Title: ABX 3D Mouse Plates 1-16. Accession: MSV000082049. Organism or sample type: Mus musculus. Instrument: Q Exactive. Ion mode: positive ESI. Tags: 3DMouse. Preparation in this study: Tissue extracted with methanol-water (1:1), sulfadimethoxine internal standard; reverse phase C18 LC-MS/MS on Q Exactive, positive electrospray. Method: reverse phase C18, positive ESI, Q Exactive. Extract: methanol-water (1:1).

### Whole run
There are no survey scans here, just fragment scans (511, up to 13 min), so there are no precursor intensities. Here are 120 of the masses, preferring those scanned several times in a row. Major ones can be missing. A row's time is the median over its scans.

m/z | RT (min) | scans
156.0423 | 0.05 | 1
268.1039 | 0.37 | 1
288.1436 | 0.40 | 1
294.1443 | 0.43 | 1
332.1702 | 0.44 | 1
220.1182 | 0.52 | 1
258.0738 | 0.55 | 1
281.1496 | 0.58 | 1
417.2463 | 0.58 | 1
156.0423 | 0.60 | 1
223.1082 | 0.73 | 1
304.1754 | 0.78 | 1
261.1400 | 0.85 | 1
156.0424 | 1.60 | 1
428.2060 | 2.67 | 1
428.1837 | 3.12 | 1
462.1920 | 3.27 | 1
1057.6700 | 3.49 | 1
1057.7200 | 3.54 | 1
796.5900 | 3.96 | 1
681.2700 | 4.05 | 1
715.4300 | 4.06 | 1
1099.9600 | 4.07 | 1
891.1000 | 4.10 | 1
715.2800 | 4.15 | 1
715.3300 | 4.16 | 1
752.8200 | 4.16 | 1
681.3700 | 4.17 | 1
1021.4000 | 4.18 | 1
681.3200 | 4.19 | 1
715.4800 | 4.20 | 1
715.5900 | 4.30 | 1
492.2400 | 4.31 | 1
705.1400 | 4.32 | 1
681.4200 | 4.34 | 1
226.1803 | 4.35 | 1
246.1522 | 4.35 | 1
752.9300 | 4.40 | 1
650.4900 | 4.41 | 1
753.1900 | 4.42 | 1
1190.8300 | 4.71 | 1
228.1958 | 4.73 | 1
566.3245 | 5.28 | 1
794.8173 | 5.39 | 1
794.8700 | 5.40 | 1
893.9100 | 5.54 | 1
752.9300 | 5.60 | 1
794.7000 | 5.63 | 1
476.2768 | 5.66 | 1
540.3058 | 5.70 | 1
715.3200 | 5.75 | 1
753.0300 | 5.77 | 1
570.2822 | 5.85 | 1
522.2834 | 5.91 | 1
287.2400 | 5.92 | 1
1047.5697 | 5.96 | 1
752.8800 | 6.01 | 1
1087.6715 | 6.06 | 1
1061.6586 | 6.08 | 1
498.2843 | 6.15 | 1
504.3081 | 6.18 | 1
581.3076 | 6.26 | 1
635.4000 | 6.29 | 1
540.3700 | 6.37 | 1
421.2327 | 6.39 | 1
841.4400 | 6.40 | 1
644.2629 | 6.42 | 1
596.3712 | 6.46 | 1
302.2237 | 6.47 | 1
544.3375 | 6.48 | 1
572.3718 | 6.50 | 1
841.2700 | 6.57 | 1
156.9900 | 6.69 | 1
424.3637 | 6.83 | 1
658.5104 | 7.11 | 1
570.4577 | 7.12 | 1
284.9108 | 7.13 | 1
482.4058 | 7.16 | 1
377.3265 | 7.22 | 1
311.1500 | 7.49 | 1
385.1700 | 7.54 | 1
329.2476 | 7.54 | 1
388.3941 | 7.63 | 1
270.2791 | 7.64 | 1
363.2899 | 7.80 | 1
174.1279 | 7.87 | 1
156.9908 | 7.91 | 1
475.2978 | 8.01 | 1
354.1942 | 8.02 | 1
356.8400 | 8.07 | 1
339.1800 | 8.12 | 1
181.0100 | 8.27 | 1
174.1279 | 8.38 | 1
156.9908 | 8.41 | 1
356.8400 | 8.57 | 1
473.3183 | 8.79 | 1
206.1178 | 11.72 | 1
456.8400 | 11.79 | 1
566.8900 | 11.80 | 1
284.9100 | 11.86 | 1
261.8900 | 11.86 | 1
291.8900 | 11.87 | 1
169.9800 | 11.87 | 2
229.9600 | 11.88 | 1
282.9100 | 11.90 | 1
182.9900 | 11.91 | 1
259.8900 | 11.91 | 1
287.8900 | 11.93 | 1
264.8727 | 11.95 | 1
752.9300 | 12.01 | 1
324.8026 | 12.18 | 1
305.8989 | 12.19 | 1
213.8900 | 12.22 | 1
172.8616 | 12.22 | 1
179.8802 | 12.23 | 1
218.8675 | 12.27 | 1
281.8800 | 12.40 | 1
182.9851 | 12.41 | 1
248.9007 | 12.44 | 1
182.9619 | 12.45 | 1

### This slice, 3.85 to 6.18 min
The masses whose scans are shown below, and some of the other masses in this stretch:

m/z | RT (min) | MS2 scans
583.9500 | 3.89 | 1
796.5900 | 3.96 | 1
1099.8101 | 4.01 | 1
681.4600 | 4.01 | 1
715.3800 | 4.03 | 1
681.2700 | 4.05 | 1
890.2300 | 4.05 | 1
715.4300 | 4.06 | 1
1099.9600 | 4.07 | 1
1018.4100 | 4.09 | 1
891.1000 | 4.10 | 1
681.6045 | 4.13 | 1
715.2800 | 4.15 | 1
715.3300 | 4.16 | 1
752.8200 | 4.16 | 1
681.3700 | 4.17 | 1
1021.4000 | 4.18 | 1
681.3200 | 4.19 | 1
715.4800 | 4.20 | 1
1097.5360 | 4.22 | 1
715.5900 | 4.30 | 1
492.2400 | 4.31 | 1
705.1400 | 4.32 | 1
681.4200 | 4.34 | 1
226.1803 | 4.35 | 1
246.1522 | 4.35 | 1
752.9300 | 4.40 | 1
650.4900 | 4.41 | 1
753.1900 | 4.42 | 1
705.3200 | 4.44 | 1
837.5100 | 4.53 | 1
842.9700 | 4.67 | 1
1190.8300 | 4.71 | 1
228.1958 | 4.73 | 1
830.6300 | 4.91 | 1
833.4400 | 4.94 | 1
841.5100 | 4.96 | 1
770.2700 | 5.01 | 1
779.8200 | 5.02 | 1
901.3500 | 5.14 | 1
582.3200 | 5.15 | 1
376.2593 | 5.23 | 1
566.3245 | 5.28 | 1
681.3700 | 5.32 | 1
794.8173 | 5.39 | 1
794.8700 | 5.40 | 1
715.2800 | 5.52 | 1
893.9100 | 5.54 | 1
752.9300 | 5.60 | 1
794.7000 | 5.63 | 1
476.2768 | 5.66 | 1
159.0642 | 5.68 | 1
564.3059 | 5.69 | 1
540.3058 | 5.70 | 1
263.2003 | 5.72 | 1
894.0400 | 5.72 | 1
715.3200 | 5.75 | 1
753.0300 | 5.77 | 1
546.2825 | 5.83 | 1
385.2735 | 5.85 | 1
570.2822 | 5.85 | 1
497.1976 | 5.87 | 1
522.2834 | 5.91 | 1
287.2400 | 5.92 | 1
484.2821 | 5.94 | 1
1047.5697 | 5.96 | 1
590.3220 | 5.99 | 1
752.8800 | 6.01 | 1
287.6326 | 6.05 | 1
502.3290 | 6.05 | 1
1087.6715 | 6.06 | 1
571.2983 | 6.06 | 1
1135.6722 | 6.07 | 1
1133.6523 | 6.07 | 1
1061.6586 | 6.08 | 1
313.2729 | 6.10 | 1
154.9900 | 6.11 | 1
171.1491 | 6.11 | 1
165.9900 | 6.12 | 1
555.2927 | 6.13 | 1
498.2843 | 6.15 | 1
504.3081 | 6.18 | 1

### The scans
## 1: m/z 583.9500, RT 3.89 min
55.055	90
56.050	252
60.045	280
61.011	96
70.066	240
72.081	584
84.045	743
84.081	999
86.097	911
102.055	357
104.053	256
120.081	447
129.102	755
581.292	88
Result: Small ions: 129.102 C6H13N2O+, 120.081 C8H10N+, 102.055 C4H8NO2+, 86.097 C5H12N+, 84.081 C5H10N+, 84.045 C4H6NO+, 72.081 C4H10N+, 70.066 C4H8N+, 60.045 C2H6NO+, 56.050 C3H6N+, 55.055 C4H7+.

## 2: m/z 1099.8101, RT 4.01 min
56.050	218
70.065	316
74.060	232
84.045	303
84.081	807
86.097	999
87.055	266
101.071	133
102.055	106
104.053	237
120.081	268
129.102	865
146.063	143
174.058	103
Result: Small ions: 129.102 C6H13N2O+, 120.081 C8H10N+, 102.055 C4H8NO2+, 101.071 C4H9N2O+, 87.055 C3H7N2O+, 86.097 C5H12N+, 84.081 C5H10N+, 84.045 C4H6NO+, 74.060 C3H8NO+, 70.065 C4H8N+, 56.050 C3H6N+.

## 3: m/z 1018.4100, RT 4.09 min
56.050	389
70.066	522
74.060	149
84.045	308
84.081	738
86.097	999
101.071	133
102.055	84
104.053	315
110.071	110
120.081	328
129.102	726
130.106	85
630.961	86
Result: Small ions: 129.102 C6H13N2O+, 120.081 C8H10N+, 110.071 C5H8N3+, 102.055 C4H8NO2+, 101.071 C4H9N2O+, 86.097 C5H12N+, 84.081 C5H10N+, 84.045 C4H6NO+, 74.060 C3H8NO+, 70.066 C4H8N+, 56.050 C3H6N+.

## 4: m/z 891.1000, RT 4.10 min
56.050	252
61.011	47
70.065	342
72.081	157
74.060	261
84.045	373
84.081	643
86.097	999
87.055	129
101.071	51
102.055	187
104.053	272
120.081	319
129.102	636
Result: Small ions: 129.102 C6H13N2O+, 120.081 C8H10N+, 102.055 C4H8NO2+, 101.071 C4H9N2O+, 87.055 C3H7N2O+, 86.097 C5H12N+, 84.081 C5H10N+, 84.045 C4H6NO+, 74.060 C3H8NO+, 72.081 C4H10N+, 70.065 C4H8N+, 56.050 C3H6N+.

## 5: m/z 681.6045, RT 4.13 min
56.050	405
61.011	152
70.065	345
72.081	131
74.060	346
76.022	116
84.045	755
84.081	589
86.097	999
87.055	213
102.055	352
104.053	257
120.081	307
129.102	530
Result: Small ions: 129.102 C6H13N2O+, 120.081 C8H10N+, 102.055 C4H8NO2+, 87.055 C3H7N2O+, 86.097 C5H12N+, 84.081 C5H10N+, 84.045 C4H6NO+, 74.060 C3H8NO+, 72.081 C4H10N+, 70.065 C4H8N+, 56.050 C3H6N+.

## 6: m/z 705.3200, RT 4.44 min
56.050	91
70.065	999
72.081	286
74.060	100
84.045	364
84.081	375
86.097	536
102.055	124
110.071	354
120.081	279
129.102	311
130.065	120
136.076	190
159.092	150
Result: Small ions: 159.092 C10H11N2+, 136.076 C8H10NO+, 130.065 C9H8N+, 129.102 C6H13N2O+, 120.081 C8H10N+, 110.071 C5H8N3+, 102.055 C4H8NO2+, 86.097 C5H12N+, 84.081 C5H10N+, 84.045 C4H6NO+, 74.060 C3H8NO+, 72.081 C4H10N+, 70.065 C4H8N+, 56.050 C3H6N+. Formula candidates: C30H49N4O15+ 0.11.

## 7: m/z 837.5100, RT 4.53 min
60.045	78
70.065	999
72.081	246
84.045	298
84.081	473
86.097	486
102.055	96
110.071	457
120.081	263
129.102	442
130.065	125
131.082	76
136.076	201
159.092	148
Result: Small ions: 159.092 C10H11N2+, 136.076 C8H10NO+, 131.082 C5H11N2O2+, 130.065 C9H8N+, 129.102 C6H13N2O+, 120.081 C8H10N+, 110.071 C5H8N3+, 102.055 C4H8NO2+, 86.097 C5H12N+, 84.081 C5H10N+, 84.045 C4H6NO+, 72.081 C4H10N+, 70.065 C4H8N+, 60.045 C2H6NO+.

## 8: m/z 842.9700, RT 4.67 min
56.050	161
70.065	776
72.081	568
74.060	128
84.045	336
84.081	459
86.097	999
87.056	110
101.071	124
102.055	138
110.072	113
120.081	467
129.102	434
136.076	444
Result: Small ions: 136.076 C8H10NO+, 129.102 C6H13N2O+, 120.081 C8H10N+, 110.072 C5H8N3+, 102.055 C4H8NO2+, 101.071 C4H9N2O+, 87.056 C3H7N2O+, 86.097 C5H12N+, 84.081 C5H10N+, 84.045 C4H6NO+, 74.060 C3H8NO+, 72.081 C4H10N+, 70.065 C4H8N+, 56.050 C3H6N+.

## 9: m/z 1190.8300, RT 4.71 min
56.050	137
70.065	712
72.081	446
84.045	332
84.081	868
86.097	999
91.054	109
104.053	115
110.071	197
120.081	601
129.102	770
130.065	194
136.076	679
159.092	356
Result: Small ions: 159.092 C10H11N2+, 136.076 C8H10NO+, 130.065 C9H8N+, 129.102 C6H13N2O+, 120.081 C8H10N+, 110.071 C5H8N3+, 91.054 C7H7+, 86.097 C5H12N+, 84.081 C5H10N+, 84.045 C4H6NO+, 72.081 C4H10N+, 70.065 C4H8N+, 56.050 C3H6N+.

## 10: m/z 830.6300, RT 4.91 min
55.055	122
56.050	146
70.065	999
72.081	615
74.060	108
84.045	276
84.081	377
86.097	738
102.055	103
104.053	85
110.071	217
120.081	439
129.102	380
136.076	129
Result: Small ions: 136.076 C8H10NO+, 129.102 C6H13N2O+, 120.081 C8H10N+, 110.071 C5H8N3+, 102.055 C4H8NO2+, 86.097 C5H12N+, 84.081 C5H10N+, 84.045 C4H6NO+, 74.060 C3H8NO+, 72.081 C4H10N+, 70.065 C4H8N+, 56.050 C3H6N+, 55.055 C4H7+.

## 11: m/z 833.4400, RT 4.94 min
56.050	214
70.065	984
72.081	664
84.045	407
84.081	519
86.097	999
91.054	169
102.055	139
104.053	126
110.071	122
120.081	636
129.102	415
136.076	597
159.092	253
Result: Small ions: 159.092 C10H11N2+, 136.076 C8H10NO+, 120.081 C8H10N+, 110.071 C5H8N3+, 102.055 C4H8NO2+, 91.054 C7H7+, 86.097 C5H12N+, 84.081 C5H10N+, 84.045 C4H6NO+, 72.081 C4H10N+, 70.065 C4H8N+, 56.050 C3H6N+.

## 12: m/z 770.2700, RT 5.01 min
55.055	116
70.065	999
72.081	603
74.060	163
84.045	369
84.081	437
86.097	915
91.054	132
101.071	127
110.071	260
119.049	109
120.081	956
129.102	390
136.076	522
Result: Small ions: 136.076 C8H10NO+, 129.102 C6H13N2O+, 120.081 C8H10N+, 110.071 C5H8N3+, 101.071 C4H9N2O+, 91.054 C7H7+, 86.097 C5H12N+, 84.081 C5H10N+, 84.045 C4H6NO+, 74.060 C3H8NO+, 72.081 C4H10N+, 70.065 C4H8N+, 55.055 C4H7+.

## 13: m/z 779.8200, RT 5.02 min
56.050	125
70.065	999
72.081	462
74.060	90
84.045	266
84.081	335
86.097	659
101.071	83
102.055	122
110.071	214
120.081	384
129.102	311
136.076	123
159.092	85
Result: Small ions: 159.092 C10H11N2+, 136.076 C8H10NO+, 129.102 C6H13N2O+, 120.081 C8H10N+, 110.071 C5H8N3+, 102.055 C4H8NO2+, 101.071 C4H9N2O+, 86.097 C5H12N+, 84.081 C5H10N+, 84.045 C4H6NO+, 74.060 C3H8NO+, 72.081 C4H10N+, 70.065 C4H8N+, 56.050 C3H6N+.

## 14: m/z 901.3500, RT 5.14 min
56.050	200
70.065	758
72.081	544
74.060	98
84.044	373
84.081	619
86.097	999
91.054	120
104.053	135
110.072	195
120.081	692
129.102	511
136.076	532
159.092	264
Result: Small ions: 159.092 C10H11N2+, 136.076 C8H10NO+, 129.102 C6H13N2O+, 120.081 C8H10N+, 91.054 C7H7+, 86.097 C5H12N+, 84.081 C5H10N+, 84.044 C4H6NO+, 74.060 C3H8NO+, 72.081 C4H10N+, 70.065 C4H8N+, 56.050 C3H6N+.

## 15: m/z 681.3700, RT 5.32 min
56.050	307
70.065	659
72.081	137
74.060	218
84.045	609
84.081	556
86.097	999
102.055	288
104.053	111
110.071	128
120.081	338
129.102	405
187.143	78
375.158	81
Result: Small ions: 129.102 C6H13N2O+, 120.081 C8H10N+, 110.071 C5H8N3+, 102.055 C4H8NO2+, 86.097 C5H12N+, 84.081 C5H10N+, 84.045 C4H6NO+, 74.060 C3H8NO+, 72.081 C4H10N+, 70.065 C4H8N+, 56.050 C3H6N+.

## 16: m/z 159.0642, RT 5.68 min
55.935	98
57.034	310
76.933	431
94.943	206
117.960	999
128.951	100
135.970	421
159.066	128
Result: Likely formula C7H10O4 ([M+H]+, ion C7H11O4+). Much of the strong signal is not assigned to this ion.

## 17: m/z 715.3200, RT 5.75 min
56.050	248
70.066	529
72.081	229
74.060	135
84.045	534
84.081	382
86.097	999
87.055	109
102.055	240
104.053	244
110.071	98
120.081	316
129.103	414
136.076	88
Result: Small ions: 136.076 C8H10NO+, 129.103 C6H13N2O+, 120.081 C8H10N+, 110.071 C5H8N3+, 102.055 C4H8NO2+, 87.055 C3H7N2O+, 86.097 C5H12N+, 84.081 C5H10N+, 84.045 C4H6NO+, 74.060 C3H8NO+, 72.081 C4H10N+, 70.066 C4H8N+, 56.050 C3H6N+.

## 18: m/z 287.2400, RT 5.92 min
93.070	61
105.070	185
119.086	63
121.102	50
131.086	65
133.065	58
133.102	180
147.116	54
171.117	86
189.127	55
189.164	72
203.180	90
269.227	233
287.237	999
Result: Best ion formula, uncertain: C20H31O+. (p = 0.80).
Assigned peaks: 93.070 = C7H9+; 105.070 = C8H9+; 119.086 = C9H11+; 121.102 = C9H13+; 131.086 = C10H11+; 133.065 = C9H9O+; 133.102 = C10H13+; 147.116 = C11H15+; 171.117 = C13H15+; 189.127 = C13H17O+; 189.164 = C14H21+; 203.180 = C15H23+; 269.227 = C20H29+; 287.237 = C20H31O+ precursor

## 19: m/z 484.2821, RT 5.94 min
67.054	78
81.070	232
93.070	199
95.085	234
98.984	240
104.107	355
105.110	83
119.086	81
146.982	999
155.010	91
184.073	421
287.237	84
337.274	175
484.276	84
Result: Small ions: 119.086 C9H11+, 104.107 C5H14NO+, 95.085 C7H11+, 93.070 C7H9+, 81.070 C6H9+, 67.054 C5H7+.

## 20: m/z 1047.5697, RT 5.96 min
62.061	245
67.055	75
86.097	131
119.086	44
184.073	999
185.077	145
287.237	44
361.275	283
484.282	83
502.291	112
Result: Small ions: 86.097 C5H12N+, 67.055 C5H7+, 62.061 C2H8NO+.

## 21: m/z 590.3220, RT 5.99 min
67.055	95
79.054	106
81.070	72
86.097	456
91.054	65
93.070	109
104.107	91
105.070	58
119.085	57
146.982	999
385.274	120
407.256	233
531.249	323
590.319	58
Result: A weak lead: LPC 22:6, C30H50NO7P, [M+Na]+. (p = 0.60).
Assigned peaks: 67.055 = C5H7+; 79.054 = C6H7+; 81.070 = C6H9+; 86.097 = C5H12N+; 91.054 = C7H7+; 93.070 = C7H9+; 104.107 = C5H14NO+; 105.070 = C8H9+; 119.085 = C9H11+; 146.982 = C2H5NaO4P+; 385.274 = C25H37O3+; 531.249 = C27H41NaO7P+; 590.319 = C30H50NNaO7P+ precursor

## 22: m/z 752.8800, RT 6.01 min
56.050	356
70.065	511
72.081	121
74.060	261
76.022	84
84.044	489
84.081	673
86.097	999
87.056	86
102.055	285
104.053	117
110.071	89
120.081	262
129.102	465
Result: Small ions: 120.081 C8H10N+, 110.071 C5H8N3+, 102.055 C4H8NO2+, 87.056 C3H7N2O+, 86.097 C5H12N+, 84.081 C5H10N+, 84.044 C4H6NO+, 74.060 C3H8NO+, 72.081 C4H10N+, 70.065 C4H8N+, 56.050 C3H6N+.

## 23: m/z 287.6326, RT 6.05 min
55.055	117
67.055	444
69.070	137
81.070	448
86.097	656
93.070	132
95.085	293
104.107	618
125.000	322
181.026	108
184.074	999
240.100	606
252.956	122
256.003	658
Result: Small ions: 86.097 C5H12N+, 81.070 C6H9+, 69.070 C5H9+, 67.055 C5H7+, 55.055 C4H7+.

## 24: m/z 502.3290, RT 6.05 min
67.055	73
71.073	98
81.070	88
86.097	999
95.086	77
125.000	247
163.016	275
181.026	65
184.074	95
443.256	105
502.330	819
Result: Likely formula C26H48NO6P ([M+H]+, ion C26H49NO6P+). (p = 0.73). Class: Glycerophospholipids.
Assigned peaks: 67.055 = C5H7+; 81.070 = C6H9+; 86.097 = C5H12N+; 95.086 = C7H11+; 125.000 = C2H6O4P+; 163.016 = C5H8O4P+; 181.026 = C5H10O5P+; 184.074 = C5H15NO4P+; 443.256 = C23H40O6P+; 502.330 = C26H49NO6P+ precursor

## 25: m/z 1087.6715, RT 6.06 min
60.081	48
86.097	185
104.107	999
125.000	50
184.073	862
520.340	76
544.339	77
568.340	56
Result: Best ion formula, uncertain: C56H101N2O14P2+. (p = 0.59).
Assigned peaks: 60.081 = C3H10N+; 86.097 = C5H12N+; 104.107 = C5H14NO+; 125.000 = C2H6O4P+; 184.073 = C5H15NO4P+

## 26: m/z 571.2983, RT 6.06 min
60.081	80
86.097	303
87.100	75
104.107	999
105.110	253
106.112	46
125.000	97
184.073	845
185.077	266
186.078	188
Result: Best ion formula, uncertain: C24H48N2O11P+. (p = 0.63).
Assigned peaks: 60.081 = C3H10N+; 86.097 = C5H12N+; 104.107 = C5H14NO+; 125.000 = C2H6O4P+; 184.073 = C5H15NO4P+

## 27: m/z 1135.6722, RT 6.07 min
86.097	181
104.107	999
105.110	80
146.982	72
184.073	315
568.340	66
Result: Likely the lipid LPC 22:6 (C30H50NO7P, [2M+H]+). Another ion of the same compound would help confirm this. (p = 0.79).
Assigned peaks: 86.097 = C5H12N+; 104.107 = C5H14NO+; 184.073 = C5H15NO4P+

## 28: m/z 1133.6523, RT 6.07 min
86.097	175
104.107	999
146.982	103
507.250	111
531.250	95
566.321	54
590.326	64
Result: Small ions: 104.107 C5H14NO+, 86.097 C5H12N+.

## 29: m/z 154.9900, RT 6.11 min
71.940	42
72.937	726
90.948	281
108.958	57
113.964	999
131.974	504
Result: Likely inorganic or metal-containing ion. (p = 0.80)

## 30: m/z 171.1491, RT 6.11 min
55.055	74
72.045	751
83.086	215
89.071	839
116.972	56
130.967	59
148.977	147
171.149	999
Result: [M+H]+ of C9H18N2O; best candidate, uncertain: 3-Cyclohexyl-1,1-dimethylurea, CN(C)C(=O)NC1CCCCC1. (p = 0.58).
Chance of each structure for C9H18N2O [M+H]+: 0.58 3-Cyclohexyl-1,1-dimethylurea, CN(C)C(=O)NC1CCCCC1; 0.42 something else
Assigned peaks: 55.055 = C4H7+; 72.045 = C3H6NO+; 83.086 = C6H11+; 89.071 = C3H9N2O+; 171.149 = C9H19N2O+ precursor

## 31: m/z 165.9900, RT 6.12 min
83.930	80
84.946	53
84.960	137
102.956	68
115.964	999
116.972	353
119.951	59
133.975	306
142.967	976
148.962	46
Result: Likely inorganic or metal-containing ion. (p = 0.80)

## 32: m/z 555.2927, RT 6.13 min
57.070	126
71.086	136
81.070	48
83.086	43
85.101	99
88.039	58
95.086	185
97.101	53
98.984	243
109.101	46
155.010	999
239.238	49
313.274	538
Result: A weak lead: LPI 16:0, C25H49O12P, [M+H-H2O]+. (p = 0.63).
Assigned peaks: 57.070 = C4H9+; 71.086 = C5H11+; 81.070 = C6H9+; 83.086 = C6H11+; 85.101 = C6H13+; 95.086 = C7H11+; 97.101 = C7H13+; 98.984 = H4O4P+; 109.101 = C8H13+; 155.010 = C3H8O5P+; 239.238 = C16H31O+; 313.274 = C19H37O3+

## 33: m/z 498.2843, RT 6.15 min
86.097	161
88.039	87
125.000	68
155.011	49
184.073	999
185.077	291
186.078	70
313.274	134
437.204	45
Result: A weak lead: LPS 16:0, C22H44NO9P, [M+H]+. (p = 0.65).
Assigned peaks: 86.097 = C5H12N+; 88.039 = C3H6NO2+; 125.000 = C2H6O4P+; 155.011 = C3H8O5P+; 184.073 = C5H15NO4P+; 313.274 = C19H37O3+

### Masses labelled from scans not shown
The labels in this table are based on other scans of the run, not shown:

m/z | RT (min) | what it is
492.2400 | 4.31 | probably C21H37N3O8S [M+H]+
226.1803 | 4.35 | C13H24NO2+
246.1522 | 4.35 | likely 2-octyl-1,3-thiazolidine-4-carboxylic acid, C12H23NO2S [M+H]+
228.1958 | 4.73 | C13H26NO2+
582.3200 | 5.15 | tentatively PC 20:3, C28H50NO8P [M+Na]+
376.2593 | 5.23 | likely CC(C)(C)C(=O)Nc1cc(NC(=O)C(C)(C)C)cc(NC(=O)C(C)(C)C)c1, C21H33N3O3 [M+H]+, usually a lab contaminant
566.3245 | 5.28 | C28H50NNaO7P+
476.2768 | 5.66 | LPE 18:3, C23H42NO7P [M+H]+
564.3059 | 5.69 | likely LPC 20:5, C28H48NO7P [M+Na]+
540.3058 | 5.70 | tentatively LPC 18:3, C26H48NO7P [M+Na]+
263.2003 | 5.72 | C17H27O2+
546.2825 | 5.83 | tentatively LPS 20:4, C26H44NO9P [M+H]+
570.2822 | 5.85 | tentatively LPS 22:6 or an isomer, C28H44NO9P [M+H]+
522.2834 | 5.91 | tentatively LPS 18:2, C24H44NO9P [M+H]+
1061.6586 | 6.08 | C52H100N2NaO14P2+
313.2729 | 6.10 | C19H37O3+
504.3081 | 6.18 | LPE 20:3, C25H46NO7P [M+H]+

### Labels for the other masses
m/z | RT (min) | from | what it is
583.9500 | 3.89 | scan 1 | not assigned
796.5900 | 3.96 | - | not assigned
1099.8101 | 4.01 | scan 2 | not assigned
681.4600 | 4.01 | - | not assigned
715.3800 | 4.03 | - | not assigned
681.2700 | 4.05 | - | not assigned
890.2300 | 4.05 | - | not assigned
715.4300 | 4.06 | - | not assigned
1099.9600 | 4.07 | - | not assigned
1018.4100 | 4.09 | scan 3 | not assigned
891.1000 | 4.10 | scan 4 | not assigned
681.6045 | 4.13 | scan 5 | not assigned
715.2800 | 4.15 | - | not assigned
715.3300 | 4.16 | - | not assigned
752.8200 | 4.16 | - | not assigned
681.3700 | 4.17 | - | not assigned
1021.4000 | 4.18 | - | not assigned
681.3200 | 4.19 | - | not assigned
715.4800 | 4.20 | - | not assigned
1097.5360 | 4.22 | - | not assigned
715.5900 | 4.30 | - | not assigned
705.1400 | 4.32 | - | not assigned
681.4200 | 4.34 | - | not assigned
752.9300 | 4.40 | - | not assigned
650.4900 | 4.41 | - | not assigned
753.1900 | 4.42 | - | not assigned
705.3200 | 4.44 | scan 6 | not assigned
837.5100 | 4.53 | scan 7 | not assigned
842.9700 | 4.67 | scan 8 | not assigned
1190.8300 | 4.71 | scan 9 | not assigned
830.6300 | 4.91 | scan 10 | not assigned
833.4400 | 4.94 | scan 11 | not assigned
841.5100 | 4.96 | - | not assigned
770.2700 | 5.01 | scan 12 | not assigned
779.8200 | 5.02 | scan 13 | not assigned
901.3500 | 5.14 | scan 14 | not assigned
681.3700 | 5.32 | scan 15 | not assigned
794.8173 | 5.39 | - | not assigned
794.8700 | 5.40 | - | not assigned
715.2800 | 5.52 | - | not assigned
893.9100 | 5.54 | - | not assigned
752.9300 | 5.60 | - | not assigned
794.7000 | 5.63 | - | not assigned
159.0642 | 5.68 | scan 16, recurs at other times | probably C7H10O4 [M+H]+ (the spectrum may be mixed) (perhaps background, or a peak's tail)
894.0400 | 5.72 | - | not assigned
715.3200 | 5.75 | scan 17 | not assigned
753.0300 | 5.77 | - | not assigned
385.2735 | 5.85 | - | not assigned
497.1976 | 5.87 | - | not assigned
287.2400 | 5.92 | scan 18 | tentatively C20H31O+
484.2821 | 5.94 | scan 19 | not assigned
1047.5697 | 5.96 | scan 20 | not assigned
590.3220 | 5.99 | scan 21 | tentatively LPC 22:6, C30H50NO7P [M+Na]+
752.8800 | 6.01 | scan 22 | not assigned
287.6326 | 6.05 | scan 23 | not assigned
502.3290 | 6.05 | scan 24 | probably C26H48NO6P [M+H]+
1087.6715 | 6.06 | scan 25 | tentatively C56H101N2O14P2+
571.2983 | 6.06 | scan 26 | tentatively C24H48N2O11P+
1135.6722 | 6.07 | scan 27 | likely LPC 22:6, C30H50NO7P [2M+H]+
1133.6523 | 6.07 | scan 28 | not assigned
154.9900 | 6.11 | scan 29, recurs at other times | probably an inorganic or metal-containing ion (perhaps background, or a peak's tail)
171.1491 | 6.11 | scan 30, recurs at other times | tentatively 3-Cyclohexyl-1,1-dimethylurea, C9H18N2O [M+H]+ (perhaps background, or a peak's tail)
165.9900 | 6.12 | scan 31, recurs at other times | probably an inorganic or metal-containing ion (perhaps background, or a peak's tail)
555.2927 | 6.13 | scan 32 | tentatively LPI 16:0, C25H49O12P [M+H-H2O]+
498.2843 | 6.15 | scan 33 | tentatively LPS 16:0, C22H44NO9P [M+H]+